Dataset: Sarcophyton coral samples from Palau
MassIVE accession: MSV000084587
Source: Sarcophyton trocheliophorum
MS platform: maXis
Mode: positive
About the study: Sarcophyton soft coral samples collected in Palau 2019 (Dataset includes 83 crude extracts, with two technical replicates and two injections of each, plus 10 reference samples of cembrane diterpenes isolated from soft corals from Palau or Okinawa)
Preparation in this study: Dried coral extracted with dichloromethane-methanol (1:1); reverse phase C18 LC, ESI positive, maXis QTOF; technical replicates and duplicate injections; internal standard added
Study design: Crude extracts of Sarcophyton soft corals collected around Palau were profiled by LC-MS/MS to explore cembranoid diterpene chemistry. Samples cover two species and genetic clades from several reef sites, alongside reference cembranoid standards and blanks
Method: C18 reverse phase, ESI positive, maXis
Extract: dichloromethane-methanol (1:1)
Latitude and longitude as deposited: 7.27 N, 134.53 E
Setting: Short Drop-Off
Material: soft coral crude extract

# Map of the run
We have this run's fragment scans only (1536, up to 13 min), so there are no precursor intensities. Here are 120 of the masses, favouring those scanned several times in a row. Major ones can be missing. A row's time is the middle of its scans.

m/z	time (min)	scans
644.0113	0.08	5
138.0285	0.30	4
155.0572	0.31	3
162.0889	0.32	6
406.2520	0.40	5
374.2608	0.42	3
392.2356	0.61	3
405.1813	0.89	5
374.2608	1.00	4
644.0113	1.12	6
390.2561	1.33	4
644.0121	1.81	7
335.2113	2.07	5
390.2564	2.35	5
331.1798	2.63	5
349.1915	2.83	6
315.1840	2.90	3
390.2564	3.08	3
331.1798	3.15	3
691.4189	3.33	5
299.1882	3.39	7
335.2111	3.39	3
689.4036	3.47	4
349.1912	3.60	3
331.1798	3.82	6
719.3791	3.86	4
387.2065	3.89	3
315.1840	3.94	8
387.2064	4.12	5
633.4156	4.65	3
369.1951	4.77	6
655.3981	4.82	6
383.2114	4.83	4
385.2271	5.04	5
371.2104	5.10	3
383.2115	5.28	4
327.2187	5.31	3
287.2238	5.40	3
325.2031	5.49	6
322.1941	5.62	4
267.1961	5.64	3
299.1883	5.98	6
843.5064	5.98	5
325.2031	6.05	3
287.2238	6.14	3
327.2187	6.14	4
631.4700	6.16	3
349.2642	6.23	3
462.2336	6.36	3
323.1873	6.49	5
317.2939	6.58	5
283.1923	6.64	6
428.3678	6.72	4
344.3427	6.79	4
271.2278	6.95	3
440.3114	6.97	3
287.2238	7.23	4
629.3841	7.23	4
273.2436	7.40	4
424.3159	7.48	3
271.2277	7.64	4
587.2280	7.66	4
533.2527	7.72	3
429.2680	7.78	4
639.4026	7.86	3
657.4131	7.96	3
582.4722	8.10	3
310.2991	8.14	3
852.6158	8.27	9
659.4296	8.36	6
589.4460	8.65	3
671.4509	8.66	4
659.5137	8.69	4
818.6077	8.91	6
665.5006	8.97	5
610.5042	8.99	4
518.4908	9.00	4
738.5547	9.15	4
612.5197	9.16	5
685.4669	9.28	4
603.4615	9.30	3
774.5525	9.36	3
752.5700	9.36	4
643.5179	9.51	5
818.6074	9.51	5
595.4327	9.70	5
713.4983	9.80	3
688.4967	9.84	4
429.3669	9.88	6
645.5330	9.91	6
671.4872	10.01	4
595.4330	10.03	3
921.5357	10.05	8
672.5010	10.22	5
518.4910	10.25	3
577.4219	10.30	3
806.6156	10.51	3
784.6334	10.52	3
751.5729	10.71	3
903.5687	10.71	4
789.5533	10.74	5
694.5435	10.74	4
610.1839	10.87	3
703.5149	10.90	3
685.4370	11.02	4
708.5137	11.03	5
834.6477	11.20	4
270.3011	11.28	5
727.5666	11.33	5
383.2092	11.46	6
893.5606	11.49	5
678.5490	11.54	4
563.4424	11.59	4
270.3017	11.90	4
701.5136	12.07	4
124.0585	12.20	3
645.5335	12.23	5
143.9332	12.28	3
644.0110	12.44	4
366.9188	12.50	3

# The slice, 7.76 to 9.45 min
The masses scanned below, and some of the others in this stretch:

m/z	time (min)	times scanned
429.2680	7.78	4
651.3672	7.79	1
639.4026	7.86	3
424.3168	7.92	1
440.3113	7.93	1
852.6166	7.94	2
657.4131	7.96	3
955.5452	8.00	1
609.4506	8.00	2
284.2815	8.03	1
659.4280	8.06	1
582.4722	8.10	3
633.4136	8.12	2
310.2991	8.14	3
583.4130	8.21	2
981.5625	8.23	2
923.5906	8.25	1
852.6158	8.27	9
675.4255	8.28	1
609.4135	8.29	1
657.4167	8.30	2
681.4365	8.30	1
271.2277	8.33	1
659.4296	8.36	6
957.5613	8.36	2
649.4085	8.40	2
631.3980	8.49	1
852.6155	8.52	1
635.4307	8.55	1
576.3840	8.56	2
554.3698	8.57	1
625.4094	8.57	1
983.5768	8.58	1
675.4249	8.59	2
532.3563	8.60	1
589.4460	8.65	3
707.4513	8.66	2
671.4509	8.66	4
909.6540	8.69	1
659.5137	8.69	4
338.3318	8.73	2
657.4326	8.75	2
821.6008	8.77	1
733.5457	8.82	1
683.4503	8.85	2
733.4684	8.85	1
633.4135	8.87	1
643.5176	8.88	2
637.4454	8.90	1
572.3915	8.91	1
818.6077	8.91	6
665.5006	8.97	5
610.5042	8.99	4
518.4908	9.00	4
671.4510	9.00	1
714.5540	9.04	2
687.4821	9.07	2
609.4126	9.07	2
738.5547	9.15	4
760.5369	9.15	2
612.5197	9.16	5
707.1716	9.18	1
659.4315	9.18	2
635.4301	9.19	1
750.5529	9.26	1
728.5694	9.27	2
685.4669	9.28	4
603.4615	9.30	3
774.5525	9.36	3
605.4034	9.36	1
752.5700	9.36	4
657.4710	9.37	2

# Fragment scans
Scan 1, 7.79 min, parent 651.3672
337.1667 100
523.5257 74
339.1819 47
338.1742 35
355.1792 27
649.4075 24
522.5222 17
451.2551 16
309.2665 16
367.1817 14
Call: No confident match or formula.

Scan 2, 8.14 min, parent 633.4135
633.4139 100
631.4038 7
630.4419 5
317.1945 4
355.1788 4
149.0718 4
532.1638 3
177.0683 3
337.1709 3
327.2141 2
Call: Unknown.

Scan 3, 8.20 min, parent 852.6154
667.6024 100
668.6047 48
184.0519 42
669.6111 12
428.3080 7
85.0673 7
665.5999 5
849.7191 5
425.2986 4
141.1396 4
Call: Ion formula probably C48H87NO9P+. Estimated probability 0.52.
Annotated peaks:
  665.5999 = C42H82O3P+
  667.6024 = C45H79O3+

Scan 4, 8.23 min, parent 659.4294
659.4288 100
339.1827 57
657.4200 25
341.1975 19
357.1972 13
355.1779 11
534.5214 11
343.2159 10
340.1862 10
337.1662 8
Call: Ion formula probably C40H60NaO6+. A better scan would help confirm this.

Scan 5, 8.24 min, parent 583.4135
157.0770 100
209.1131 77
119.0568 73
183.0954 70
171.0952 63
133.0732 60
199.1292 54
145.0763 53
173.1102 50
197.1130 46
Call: Fragments with one fitting formula: 145.0763 C9H9N2+.

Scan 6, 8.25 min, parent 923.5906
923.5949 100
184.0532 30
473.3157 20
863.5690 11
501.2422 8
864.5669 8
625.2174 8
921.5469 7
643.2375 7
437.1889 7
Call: Losses from the precursor: C2H4O2 to 863.5690.

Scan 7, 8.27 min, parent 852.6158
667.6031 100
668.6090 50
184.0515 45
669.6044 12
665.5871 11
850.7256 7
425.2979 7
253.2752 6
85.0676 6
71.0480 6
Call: Ion formula probably C48H87NO9P+. Estimated probability 0.52.
Annotated peaks:
  665.5871 = C45H77O3+
  667.6031 = C45H79O3+
  669.6044 = C41H81O6+

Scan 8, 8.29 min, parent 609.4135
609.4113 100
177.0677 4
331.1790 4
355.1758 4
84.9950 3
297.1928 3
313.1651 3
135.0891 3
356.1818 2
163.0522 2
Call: No confident match or formula.

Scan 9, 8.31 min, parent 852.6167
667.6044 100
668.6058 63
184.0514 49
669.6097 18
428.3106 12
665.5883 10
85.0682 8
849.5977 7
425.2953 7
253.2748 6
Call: Ion formula probably C48H87NO9P+. Estimated probability 0.52.
Annotated peaks:
  665.5883 = C45H77O3+
  667.6044 = C45H79O3+

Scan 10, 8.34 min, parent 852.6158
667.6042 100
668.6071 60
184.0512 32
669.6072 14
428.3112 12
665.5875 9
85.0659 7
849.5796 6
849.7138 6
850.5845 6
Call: Ion formula probably C48H87NO9P+. Estimated probability 0.52.
Annotated peaks:
  665.5875 = C45H77O3+
  667.6042 = C45H79O3+

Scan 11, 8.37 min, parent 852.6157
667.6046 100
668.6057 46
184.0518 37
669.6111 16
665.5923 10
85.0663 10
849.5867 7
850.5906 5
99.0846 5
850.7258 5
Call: Ion formula probably C48H87NO9P+. Estimated probability 0.52.
Annotated peaks:
  667.6046 = C45H79O3+

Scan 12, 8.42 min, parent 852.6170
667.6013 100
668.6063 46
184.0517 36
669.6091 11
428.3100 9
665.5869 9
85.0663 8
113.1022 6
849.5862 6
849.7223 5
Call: Ion formula probably C48H87NO9P+. Estimated probability 0.52.
Annotated peaks:
  665.5869 = C45H77O3+
  667.6013 = C45H79O3+

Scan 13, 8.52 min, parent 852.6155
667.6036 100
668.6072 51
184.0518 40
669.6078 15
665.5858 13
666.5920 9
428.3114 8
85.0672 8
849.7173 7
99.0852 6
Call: Ion formula probably C48H87NO9P+. Estimated probability 0.52.
Annotated peaks:
  667.6036 = C45H79O3+

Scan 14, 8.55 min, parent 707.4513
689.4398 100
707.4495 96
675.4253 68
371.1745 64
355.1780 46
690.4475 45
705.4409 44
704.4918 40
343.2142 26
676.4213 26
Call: Ion C41H64NaO8+, likely [M+Na]+ of C41H64O8; structure open.

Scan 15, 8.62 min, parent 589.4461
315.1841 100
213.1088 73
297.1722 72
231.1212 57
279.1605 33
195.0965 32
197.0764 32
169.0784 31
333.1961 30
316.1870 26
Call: No annotation.

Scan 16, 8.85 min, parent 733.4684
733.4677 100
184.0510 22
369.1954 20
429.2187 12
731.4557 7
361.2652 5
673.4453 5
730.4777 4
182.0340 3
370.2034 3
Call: Losses from the precursor: C2H4O2 to 673.4453.

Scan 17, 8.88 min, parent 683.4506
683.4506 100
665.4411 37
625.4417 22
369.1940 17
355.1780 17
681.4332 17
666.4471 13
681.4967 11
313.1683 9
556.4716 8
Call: Ion formula probably C37H59N6O6+.

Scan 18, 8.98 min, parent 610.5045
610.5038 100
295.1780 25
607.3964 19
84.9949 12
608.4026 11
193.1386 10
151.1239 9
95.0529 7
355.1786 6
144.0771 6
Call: Fragments with one fitting formula: 144.0771 C5H10N3O2+.

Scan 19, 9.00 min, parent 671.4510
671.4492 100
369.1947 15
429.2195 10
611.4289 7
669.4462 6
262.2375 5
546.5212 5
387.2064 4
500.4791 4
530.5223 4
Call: Losses from the precursor: C2H4O2 to 611.4289.

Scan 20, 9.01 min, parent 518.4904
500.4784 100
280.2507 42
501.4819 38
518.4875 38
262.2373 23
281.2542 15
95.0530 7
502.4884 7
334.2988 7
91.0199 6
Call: Losses from the precursor: H2O to 500.4784.

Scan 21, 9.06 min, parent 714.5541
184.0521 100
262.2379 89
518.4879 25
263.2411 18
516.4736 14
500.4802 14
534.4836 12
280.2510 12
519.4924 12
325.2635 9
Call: Likely the lipid HexCer 34:2;O3 (C40H75NO9, [M+H]+). Estimated probability 0.74.
Annotated peaks:
  184.0521 = C12H8O2+•
  262.2379 = C14H32NO3+

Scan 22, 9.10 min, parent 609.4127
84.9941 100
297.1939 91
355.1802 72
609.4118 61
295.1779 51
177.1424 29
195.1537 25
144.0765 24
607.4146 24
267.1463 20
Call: Fragments with one fitting formula: 144.0765 C5H10N3O2+.

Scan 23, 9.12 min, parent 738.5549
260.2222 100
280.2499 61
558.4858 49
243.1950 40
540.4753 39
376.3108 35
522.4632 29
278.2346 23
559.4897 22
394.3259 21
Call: Not annotated.

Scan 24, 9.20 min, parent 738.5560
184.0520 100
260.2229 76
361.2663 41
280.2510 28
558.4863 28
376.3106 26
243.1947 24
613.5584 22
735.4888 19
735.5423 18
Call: A weak lead: HexCer 36:4;O3, C42H75NO9, [M+H]+.

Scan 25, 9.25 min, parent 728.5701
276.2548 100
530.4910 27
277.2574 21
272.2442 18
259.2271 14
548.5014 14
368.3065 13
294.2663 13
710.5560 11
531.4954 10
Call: Ion formula probably C41H78NO9+. A better scan would help confirm this.

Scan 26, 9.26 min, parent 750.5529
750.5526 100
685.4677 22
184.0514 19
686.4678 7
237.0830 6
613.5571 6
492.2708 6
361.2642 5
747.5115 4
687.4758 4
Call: Ion formula probably C41H77NNaO9+. Another ion of the same compound would help confirm this.

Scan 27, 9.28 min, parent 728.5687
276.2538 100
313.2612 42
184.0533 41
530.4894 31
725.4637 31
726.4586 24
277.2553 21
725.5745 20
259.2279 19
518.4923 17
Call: Likely the lipid HexCer 35:2;O3 (C41H77NO9, [M+H]+).

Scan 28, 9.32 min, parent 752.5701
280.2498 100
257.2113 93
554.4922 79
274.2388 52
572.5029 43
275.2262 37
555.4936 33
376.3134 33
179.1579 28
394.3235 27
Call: Ion formula probably C43H78NO9+. Another ion of the same compound would help confirm this.

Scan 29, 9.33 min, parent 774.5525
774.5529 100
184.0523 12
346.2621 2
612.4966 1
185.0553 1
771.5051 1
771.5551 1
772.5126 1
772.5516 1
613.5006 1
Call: Likely the lipid HexCer 37:4;O3 (C43H77NO9, [M+Na]+). A better scan would help confirm this. Estimated probability 0.78.
Annotated peaks:
  184.0523 = C12H8O2+•
  612.4966 = C37H67NNaO4+
  774.5529 = C43H77NNaO9+ precursor

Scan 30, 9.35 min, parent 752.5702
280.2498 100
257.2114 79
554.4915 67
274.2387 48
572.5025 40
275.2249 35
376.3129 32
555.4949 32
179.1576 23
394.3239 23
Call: Comes out with scan 29, and together they fit one molecule, C43H77NO9, as [M+Na]+ there and [M+H]+ here. So this ion is probably C43H78NO9+.
Annotated peaks:
  257.2114 = C15H29O3+
  274.2387 = C15H32NO3+
  275.2249 = C18H29NO+•
  376.3129 = C28H40+•
  394.3239 = C28H42O+•
  554.4915 = C37H64NO2+
  572.5025 = C37H66NO3+

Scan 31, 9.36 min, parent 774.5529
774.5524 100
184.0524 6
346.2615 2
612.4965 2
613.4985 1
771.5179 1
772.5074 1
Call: Likely the lipid HexCer 37:4;O3 (C43H77NO9, [M+Na]+). A better scan would help confirm this. Estimated probability 0.73.
Annotated peaks:
  184.0524 = C12H8O2+•
  612.4965 = C37H67NNaO4+
  774.5524 = C43H77NNaO9+ precursor

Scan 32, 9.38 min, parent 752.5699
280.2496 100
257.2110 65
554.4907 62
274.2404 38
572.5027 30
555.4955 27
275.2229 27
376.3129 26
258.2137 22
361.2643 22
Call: Appears at about the same time as scan 29, and together they fit one molecule, C43H77NO9, as [M+Na]+ there and [M+H]+ here. That would make the ion C43H78NO9+.

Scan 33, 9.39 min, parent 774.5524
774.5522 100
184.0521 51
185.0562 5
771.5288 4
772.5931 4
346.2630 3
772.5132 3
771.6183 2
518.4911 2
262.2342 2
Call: Likely the lipid HexCer 37:4;O3 (C43H77NO9, [M+Na]+). A better scan would help confirm this. Estimated probability 0.74.
Annotated peaks:
  184.0521 = C12H8O2+•
  518.4911 = C32H65NNaO2+
  774.5522 = C43H77NNaO9+ precursor

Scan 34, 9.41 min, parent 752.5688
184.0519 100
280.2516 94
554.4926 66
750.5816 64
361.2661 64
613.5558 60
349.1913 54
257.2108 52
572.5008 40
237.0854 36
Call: Elutes with scan 29, and together they fit one molecule, C43H77NO9, as [M+Na]+ there and [M+H]+ here. The ion is then C43H78NO9+.

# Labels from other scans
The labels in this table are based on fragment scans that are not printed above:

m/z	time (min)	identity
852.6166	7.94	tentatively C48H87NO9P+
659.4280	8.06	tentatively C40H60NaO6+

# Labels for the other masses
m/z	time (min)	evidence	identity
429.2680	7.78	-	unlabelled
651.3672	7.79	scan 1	unlabelled
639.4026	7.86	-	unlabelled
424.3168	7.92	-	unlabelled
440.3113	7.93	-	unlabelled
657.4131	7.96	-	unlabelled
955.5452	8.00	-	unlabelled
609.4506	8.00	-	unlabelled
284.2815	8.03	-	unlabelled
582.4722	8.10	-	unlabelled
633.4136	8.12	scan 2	unlabelled
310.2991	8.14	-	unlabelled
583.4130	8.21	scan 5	unlabelled
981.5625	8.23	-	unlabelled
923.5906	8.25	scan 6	unlabelled
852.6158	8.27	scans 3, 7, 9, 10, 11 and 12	tentatively C48H87NO9P+
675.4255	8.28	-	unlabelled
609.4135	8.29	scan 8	unlabelled
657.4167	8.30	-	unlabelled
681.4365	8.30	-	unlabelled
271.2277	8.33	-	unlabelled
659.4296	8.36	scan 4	tentatively C40H60NaO6+
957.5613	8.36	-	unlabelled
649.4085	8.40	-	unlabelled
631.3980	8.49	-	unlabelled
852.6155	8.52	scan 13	tentatively C48H87NO9P+
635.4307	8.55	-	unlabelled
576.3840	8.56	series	probably an ethoxylated polymer, in a series with steps of C2H4O
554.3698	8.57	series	probably an ethoxylated polymer, in a series with steps of C2H4O
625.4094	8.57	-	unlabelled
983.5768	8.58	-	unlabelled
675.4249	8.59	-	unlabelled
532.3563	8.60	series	probably an ethoxylated polymer, in a series with steps of C2H4O
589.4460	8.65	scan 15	unlabelled
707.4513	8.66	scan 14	probably C41H64O8 [M+Na]+
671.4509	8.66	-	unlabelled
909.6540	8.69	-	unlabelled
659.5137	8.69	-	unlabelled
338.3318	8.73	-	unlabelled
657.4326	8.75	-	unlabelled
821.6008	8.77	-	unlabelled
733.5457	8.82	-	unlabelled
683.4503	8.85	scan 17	tentatively C37H59N6O6+
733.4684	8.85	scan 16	unlabelled
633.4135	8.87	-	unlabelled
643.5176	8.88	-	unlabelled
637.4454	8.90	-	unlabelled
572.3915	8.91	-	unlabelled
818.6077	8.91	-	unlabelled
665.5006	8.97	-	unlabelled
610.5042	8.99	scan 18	unlabelled
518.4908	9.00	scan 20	unlabelled
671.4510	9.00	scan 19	unlabelled
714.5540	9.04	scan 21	likely HexCer 34:2;O3, C40H75NO9 [M+H]+
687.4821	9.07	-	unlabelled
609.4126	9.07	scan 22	unlabelled
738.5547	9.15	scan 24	tentatively HexCer 36:4;O3, C42H75NO9 [M+H]+
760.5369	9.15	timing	probably [M+Na]+ of the molecule that gives 738.5547 (tentatively HexCer 36:4;O3)
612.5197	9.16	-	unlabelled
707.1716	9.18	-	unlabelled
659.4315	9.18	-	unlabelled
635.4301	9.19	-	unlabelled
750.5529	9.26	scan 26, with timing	probably [M+Na]+ of the molecule that gives 728.5694 (likely HexCer 35:2;O3)
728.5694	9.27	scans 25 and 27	likely HexCer 35:2;O3, C41H77NO9 [M+H]+
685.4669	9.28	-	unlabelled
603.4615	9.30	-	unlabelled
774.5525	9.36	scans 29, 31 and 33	likely HexCer 37:4;O3, C43H77NO9 [M+Na]+
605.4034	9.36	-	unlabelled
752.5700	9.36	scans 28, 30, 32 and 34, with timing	probably [M+H]+ of the molecule that gives 774.5525 (likely HexCer 37:4;O3)
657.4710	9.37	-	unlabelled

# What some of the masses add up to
- At 9.15 min, 2 masses probably come from one molecule, tentatively HexCer 36:4;O3 (C42H75NO9): 738.5547 [M+H]+ and 760.5369 [M+Na]+.
- At 9.27 min, 2 masses probably come from one molecule, likely HexCer 35:2;O3 (C41H77NO9): 728.5694 [M+H]+ and 750.5529 [M+Na]+.
- At 9.36 min, 2 masses probably come from one molecule, likely HexCer 37:4;O3 (C43H77NO9): 774.5525 [M+Na]+ and 752.5700 [M+H]+.